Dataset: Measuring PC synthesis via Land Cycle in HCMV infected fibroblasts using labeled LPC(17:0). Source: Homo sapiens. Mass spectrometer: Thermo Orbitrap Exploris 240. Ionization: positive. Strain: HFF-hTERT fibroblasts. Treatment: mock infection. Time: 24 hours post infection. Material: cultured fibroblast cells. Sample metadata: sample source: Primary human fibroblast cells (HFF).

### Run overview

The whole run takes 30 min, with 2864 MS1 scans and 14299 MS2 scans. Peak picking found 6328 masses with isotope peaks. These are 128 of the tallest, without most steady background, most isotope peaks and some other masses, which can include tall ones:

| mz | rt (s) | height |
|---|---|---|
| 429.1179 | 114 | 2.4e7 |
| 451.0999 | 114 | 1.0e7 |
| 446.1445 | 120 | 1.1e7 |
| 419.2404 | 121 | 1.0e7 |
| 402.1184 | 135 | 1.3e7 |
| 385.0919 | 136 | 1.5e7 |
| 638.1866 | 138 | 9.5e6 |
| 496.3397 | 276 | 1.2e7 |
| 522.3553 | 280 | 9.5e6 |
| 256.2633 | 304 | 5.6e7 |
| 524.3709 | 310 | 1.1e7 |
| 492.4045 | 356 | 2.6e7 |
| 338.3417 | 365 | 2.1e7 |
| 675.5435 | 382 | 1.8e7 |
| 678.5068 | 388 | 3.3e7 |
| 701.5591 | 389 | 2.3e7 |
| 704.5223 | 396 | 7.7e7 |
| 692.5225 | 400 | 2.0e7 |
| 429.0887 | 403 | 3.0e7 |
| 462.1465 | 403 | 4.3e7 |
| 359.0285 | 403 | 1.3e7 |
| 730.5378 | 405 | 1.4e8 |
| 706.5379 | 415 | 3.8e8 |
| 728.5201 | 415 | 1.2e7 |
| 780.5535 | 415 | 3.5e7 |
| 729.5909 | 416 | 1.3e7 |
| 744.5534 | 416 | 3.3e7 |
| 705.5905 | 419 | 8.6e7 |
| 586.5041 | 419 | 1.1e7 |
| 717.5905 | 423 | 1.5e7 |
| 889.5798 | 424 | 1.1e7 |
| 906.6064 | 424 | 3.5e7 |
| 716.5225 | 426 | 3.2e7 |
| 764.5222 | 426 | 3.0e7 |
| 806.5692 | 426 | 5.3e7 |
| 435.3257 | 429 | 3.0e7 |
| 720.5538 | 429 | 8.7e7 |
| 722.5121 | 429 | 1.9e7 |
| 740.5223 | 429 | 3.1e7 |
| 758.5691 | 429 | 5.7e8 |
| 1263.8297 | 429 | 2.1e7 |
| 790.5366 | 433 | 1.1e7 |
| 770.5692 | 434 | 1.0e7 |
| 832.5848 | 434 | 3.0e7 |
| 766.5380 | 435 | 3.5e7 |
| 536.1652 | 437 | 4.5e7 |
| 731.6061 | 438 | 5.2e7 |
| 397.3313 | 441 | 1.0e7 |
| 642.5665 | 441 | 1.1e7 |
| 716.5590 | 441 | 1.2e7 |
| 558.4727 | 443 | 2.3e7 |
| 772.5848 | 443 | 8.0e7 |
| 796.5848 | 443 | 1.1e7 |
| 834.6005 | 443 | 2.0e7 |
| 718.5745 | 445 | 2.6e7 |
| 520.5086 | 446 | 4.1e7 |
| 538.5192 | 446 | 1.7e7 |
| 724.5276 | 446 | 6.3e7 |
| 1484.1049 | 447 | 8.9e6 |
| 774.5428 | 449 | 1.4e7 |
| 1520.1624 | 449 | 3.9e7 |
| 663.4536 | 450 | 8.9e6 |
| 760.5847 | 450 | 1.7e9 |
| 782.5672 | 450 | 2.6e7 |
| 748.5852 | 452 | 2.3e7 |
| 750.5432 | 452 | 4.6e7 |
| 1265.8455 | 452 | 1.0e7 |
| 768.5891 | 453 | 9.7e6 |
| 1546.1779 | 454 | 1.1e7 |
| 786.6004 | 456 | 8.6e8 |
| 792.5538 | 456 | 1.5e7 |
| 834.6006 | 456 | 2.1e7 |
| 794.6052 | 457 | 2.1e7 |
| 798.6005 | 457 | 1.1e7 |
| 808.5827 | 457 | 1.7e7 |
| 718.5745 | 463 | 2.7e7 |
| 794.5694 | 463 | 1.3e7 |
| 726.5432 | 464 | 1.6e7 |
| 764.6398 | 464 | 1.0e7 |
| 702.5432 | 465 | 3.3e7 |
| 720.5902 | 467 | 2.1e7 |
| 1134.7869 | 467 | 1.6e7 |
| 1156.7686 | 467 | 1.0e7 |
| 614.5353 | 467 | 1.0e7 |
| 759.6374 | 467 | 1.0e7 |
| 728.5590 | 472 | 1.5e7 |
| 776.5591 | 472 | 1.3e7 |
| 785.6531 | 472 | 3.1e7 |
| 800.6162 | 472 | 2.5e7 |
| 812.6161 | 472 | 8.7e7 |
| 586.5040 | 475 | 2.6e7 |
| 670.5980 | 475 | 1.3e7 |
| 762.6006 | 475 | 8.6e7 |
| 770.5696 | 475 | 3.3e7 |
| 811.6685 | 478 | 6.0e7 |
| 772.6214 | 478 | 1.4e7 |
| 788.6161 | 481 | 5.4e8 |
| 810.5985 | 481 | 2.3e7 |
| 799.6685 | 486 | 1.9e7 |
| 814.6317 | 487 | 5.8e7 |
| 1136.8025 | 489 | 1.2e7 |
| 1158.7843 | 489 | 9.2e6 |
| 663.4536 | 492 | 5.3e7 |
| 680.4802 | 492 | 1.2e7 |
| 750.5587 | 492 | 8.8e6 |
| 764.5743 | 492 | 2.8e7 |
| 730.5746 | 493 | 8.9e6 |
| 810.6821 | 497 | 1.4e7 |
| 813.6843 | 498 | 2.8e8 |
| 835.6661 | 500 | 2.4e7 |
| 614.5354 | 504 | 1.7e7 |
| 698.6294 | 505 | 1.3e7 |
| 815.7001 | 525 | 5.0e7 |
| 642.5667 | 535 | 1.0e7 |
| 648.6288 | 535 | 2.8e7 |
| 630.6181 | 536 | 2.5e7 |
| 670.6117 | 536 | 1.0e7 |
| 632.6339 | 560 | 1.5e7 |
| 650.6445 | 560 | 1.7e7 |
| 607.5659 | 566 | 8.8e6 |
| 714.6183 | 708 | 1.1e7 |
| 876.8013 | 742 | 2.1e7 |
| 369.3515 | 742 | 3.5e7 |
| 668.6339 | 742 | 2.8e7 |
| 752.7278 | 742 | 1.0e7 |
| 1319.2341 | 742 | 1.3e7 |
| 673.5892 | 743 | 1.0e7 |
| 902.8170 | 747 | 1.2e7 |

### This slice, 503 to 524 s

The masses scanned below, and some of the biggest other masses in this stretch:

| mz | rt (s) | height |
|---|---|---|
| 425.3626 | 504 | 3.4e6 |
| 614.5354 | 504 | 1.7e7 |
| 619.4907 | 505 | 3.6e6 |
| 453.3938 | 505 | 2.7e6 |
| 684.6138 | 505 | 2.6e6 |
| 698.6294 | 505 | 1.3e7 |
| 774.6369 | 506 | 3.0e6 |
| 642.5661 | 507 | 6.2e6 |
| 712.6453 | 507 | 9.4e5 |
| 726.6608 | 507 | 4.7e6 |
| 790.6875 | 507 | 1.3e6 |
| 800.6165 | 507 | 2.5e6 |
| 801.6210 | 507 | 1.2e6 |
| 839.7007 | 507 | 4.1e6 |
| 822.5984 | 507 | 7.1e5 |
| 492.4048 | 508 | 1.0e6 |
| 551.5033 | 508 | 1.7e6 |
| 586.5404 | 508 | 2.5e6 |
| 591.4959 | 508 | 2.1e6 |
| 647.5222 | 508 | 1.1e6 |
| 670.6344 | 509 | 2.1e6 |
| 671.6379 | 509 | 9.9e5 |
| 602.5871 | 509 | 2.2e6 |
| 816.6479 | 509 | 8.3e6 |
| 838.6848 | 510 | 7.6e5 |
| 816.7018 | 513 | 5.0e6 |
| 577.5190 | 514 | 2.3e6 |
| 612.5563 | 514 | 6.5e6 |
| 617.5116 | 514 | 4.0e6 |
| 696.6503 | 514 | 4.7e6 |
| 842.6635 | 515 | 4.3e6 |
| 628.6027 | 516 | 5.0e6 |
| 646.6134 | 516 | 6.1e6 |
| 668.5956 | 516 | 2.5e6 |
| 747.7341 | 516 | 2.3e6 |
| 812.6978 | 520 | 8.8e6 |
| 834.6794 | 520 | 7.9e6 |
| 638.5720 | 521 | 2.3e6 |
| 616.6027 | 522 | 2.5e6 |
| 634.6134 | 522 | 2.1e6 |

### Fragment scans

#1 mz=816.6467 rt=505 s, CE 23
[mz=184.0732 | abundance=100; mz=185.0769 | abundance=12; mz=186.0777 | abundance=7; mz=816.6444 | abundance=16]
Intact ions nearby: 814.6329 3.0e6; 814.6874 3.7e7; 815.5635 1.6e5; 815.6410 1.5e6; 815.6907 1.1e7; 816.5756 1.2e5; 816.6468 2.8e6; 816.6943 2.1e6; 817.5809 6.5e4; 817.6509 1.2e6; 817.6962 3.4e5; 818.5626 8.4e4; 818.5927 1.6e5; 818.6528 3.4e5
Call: Ion C46H91NO8P+, likely [M+H]+ of C46H90NO8P; structure open. Likely class: Glycerophospholipids.
Peak formulas, by exact mass: m/z 184.0732 C5H15NO4P+; m/z 816.6444 precursor

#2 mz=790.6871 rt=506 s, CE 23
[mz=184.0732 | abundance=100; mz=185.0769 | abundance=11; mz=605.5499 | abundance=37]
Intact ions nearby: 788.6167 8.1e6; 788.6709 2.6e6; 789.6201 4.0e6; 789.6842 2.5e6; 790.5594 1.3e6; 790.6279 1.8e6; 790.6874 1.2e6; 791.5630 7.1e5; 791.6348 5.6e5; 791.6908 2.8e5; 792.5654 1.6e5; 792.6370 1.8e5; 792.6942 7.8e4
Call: [M+H]+ of SM 40:0;O2, C45H93N2O6P. The selected precursor is its M+1 isotope peak. The spectrum may be mixed.

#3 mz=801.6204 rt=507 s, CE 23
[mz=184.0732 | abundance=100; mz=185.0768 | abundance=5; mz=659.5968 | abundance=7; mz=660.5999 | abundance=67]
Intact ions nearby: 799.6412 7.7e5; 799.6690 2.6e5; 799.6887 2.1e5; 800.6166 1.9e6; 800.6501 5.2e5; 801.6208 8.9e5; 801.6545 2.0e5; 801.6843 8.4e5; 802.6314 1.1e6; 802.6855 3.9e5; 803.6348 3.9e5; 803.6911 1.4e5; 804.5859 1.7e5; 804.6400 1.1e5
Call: Ion formula C45H87NO8P+; adduct and structure open. The selected precursor is its M+1 isotope peak. The spectrum may be mixed.

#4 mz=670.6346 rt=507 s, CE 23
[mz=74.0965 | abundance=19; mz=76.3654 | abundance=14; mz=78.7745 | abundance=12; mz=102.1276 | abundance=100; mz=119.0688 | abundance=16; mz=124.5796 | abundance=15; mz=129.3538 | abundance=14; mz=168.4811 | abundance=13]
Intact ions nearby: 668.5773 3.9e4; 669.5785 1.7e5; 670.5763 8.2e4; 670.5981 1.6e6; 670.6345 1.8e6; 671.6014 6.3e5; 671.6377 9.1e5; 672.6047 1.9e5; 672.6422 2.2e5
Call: A weak lead: Cer 41:0;O4, C41H83NO5, [M+H]+. A better scan would help confirm this.
Peak formulas, by exact mass: m/z 74.0965 C4H12N+; m/z 102.1276 C6H16N+

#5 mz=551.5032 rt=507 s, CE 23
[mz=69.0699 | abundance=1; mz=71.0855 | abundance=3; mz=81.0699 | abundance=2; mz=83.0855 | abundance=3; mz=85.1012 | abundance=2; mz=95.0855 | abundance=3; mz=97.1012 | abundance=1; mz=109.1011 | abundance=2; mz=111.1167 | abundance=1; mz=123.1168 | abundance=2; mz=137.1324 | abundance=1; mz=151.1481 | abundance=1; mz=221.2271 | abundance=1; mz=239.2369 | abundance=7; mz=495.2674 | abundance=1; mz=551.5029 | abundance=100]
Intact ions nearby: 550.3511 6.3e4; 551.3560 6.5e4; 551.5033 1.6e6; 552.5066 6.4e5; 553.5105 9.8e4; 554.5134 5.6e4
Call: Ion formula C35H67O4+; adduct and structure open.
Peak formulas, by exact mass: m/z 69.0699 C5H9+; m/z 71.0855 C5H11+; m/z 81.0699 C6H9+; m/z 83.0855 C6H11+; m/z 85.1012 C6H13+; m/z 95.0855 C7H11+; m/z 97.1012 C7H13+; m/z 109.1011 C8H13+; m/z 111.1167 C8H15+; m/z 123.1168 C9H15+; m/z 137.1324 C10H17+; m/z 151.1481 C11H19+; m/z 221.2271 C16H29+; m/z 239.2369 C16H31O+; m/z 551.5029 precursor

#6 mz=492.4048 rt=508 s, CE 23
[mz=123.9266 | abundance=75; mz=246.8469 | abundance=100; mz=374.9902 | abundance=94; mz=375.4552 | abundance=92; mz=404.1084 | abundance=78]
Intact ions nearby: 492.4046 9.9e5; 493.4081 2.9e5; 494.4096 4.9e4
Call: Best ion formula, uncertain: C30H54NO4+. A better scan would help confirm this. Much of the strong signal is not assigned to this ion.

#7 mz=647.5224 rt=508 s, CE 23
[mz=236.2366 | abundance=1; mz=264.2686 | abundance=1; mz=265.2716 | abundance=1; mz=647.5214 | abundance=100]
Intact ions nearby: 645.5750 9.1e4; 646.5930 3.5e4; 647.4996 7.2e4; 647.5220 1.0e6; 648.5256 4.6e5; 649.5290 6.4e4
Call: Ion formula C38H72NaO6+; adduct and structure open. Another ion of the same compound would help confirm this.

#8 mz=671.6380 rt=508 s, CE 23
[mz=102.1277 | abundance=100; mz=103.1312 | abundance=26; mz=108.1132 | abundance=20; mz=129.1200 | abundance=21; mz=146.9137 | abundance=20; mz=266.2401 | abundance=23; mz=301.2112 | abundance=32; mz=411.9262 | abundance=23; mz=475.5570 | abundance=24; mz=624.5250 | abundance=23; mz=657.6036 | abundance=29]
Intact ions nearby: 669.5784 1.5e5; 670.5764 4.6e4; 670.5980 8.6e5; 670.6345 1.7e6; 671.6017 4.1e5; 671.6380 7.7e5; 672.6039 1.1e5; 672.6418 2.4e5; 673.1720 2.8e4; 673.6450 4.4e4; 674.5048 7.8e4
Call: Best ion formula, uncertain: C41H84NO5+. The selected precursor is its M+1 isotope peak.

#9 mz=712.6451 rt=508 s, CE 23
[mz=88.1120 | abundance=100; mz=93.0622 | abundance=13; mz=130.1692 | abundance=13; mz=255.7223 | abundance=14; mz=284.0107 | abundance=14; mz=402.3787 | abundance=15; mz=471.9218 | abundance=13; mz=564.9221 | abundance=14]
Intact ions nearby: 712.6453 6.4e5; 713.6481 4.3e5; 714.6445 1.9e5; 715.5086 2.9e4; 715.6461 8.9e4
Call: Best ion formula, uncertain: C43H86NO6+.

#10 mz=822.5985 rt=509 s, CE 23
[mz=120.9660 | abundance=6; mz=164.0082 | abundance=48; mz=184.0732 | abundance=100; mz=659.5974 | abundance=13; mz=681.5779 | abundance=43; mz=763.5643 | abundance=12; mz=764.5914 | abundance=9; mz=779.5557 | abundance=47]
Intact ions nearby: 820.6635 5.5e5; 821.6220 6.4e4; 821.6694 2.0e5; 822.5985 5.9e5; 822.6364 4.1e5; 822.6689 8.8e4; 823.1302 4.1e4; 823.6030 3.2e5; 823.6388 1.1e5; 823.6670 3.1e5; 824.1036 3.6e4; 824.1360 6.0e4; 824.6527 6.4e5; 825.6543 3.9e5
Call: Ion formula C45H86NNaO8P+; adduct and structure open.
Peak formulas, by exact mass: m/z 164.0082 C2H8NNaO4P+; m/z 659.5974 C43H79O4+; m/z 681.5779 C43H78NaO4+; m/z 763.5643 C45H80O7P+; m/z 764.5914 C43H84NNaO6P+ loss of C2H2O2; m/z 779.5557 C43H81NaO8P+ loss of C2H5N

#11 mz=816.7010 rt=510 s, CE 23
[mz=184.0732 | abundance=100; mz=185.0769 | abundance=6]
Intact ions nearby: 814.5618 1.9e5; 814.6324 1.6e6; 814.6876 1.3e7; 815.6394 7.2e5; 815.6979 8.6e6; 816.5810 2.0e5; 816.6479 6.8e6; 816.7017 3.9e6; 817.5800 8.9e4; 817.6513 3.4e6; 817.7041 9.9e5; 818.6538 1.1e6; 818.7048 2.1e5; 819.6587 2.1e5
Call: Probably SM 42:1;O2, C47H95N2O6P, as [M+H]+. The selected precursor is its M+1 isotope peak. The spectrum may be mixed.

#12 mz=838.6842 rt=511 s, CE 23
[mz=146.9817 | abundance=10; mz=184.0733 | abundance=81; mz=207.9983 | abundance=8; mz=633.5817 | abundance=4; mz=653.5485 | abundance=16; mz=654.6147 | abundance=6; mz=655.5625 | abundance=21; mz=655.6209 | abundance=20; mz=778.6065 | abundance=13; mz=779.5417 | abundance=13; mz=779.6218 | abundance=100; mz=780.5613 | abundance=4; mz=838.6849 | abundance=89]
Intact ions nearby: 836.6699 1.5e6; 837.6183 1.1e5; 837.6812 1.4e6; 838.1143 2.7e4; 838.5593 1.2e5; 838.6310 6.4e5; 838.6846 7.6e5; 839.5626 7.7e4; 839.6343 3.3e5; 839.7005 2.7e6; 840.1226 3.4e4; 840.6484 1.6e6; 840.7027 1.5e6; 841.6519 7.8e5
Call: Ion formula C47H95N2NaO6P+; adduct and structure open. The selected precursor is its M+1 isotope peak. The spectrum may be mixed.

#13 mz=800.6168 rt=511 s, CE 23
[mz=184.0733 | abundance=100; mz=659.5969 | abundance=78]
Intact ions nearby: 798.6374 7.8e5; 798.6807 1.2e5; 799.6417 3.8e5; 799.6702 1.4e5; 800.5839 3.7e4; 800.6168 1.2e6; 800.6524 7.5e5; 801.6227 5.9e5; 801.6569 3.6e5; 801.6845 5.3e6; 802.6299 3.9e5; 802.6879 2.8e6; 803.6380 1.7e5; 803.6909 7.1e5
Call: Ion formula C45H87NO8P+; adduct and structure open.
Peak formulas, by exact mass: m/z 184.0733 C5H15NO4P+; m/z 659.5969 C43H79O4+

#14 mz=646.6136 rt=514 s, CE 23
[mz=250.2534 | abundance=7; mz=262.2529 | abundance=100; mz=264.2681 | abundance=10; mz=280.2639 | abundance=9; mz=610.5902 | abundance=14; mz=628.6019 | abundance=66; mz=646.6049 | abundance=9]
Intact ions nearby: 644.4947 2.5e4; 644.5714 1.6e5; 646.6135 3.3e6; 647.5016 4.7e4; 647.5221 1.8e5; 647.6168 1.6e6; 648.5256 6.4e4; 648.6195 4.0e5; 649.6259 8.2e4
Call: Ion C42H80NO3+, likely [M+H]+ of C42H79NO3; structure open.
Peak formulas, by exact mass: m/z 250.2534 C17H32N+; m/z 262.2529 C18H32N+; m/z 264.2681 C18H34N+; m/z 280.2639 C18H34NO+; m/z 610.5902 C42H76NO+ loss of 2 H2O; m/z 628.6019 C42H78NO2+ loss of H2O

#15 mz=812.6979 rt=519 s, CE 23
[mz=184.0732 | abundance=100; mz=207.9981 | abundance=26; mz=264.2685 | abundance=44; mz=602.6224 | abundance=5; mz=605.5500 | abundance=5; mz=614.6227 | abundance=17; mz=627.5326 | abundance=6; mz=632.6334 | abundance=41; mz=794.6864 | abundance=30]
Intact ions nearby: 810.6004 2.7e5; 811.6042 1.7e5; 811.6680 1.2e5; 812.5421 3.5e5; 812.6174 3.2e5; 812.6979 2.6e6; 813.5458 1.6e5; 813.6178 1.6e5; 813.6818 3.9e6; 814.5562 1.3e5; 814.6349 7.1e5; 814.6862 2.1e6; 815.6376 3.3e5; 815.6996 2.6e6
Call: Level 3: HexCer 18:1;O2/24:0 | C48H93NO8 | [M+H]+.
Peak formulas, by exact mass: m/z 264.2685 C18H34N+; m/z 602.6224 C41H80NO+; m/z 605.5500 C39H73O4+; m/z 614.6227 C42H80NO+; m/z 632.6334 C42H82NO2+; m/z 794.6864 C48H92NO7+ loss of H2O

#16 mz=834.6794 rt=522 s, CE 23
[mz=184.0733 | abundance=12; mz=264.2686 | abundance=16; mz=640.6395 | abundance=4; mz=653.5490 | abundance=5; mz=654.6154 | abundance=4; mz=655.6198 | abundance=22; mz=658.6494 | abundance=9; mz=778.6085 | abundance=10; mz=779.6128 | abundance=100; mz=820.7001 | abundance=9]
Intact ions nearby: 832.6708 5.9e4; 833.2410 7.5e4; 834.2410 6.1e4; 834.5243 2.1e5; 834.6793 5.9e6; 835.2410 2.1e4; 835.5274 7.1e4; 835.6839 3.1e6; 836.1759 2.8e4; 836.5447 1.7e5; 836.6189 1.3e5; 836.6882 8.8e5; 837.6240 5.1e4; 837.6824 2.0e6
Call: Appears at about the same time as scan 15, and together they fit one molecule, C48H93NO8, as [M+H]+ there and [M+Na]+ here. That would make the ion C48H93NNaO8+.

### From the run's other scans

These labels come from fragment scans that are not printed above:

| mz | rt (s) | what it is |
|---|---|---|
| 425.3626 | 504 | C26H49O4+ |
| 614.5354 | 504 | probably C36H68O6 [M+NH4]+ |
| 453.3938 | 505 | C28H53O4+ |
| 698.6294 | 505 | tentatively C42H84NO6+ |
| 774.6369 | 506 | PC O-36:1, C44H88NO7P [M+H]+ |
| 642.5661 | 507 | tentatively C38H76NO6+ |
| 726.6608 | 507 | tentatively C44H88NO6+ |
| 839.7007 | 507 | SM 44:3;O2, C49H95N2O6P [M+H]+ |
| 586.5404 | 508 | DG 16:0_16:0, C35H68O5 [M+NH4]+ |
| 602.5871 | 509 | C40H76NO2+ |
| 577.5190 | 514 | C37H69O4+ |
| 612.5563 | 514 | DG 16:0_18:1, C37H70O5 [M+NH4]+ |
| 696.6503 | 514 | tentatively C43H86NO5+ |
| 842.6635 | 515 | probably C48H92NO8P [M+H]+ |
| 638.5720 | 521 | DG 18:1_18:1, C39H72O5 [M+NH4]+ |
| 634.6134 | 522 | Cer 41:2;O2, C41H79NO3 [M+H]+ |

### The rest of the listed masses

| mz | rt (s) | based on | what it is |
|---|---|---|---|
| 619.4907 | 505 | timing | probably [M+Na]+ of the molecule that gives 614.5354 (C36H68O6) |
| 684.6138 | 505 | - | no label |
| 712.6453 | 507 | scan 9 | tentatively C43H86NO6+ |
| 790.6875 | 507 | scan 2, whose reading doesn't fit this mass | no label |
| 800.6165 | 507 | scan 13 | C45H87NO8P+ |
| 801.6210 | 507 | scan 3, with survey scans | probably an isotope peak of 800.6165 |
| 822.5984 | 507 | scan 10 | C45H86NNaO8P+ |
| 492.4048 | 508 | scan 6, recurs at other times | tentatively C30H54NO4+ (the spectrum may be mixed) (perhaps background, or a peak's tail) |
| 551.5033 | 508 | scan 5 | C35H67O4+ |
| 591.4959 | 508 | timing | probably [M+Na]+ of the molecule that gives 586.5404 (DG 16:0_16:0) |
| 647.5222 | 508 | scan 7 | probably C38H72NaO6+ |
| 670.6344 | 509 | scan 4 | tentatively Cer 41:0;O4, C41H83NO5 [M+H]+ |
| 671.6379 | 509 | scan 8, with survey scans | probably an isotope peak of 670.6344 |
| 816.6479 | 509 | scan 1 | probably C46H90NO8P [M+H]+ |
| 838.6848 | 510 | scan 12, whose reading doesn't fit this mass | no label |
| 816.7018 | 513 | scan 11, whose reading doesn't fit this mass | no label |
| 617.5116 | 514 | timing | probably [M+Na]+ of the molecule that gives 612.5563 (DG 16:0_18:1) |
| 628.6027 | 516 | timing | probably [M+H-H2O]+ of the molecule that gives 646.6134 (C42H79NO3) |
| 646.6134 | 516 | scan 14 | probably C42H79NO3 [M+H]+ |
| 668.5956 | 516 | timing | probably [M+Na]+ of the molecule that gives 646.6134 (C42H79NO3) |
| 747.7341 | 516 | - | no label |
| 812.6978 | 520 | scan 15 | HexCer 18:1;O2/24:0, C48H93NO8 [M+H]+ |
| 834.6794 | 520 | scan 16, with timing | probably [M+Na]+ of the molecule that gives 812.6978 (HexCer 18:1;O2/24:0) |
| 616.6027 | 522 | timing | probably [M+H-H2O]+ of the molecule that gives 634.6134 (Cer 41:2;O2) |

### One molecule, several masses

- At 504 s, 2 masses probably come from one molecule, C36H68O6: 614.5354 [M+NH4]+ and 619.4907 [M+Na]+.
- At 508 s, 2 masses probably come from one molecule, DG 16:0_16:0 (C35H68O5): 586.5404 [M+NH4]+ and 591.4959 [M+Na]+.
- At 514 s, 2 masses probably come from one molecule, DG 16:0_18:1 (C37H70O5): 612.5563 [M+NH4]+ and 617.5116 [M+Na]+.
- At 516 s, 3 masses probably come from one molecule, C42H79NO3: 646.6134 [M+H]+, 668.5956 [M+Na]+ and 628.6027 [M+H-H2O]+.
- At 520 s, 2 masses probably come from one molecule, HexCer 18:1;O2/24:0 (C48H93NO8): 812.6978 [M+H]+ and 834.6794 [M+Na]+.
- At 522 s, 2 masses probably come from one molecule, Cer 41:2;O2 (C41H79NO3): 634.6134 [M+H]+ and 616.6027 [M+H-H2O]+.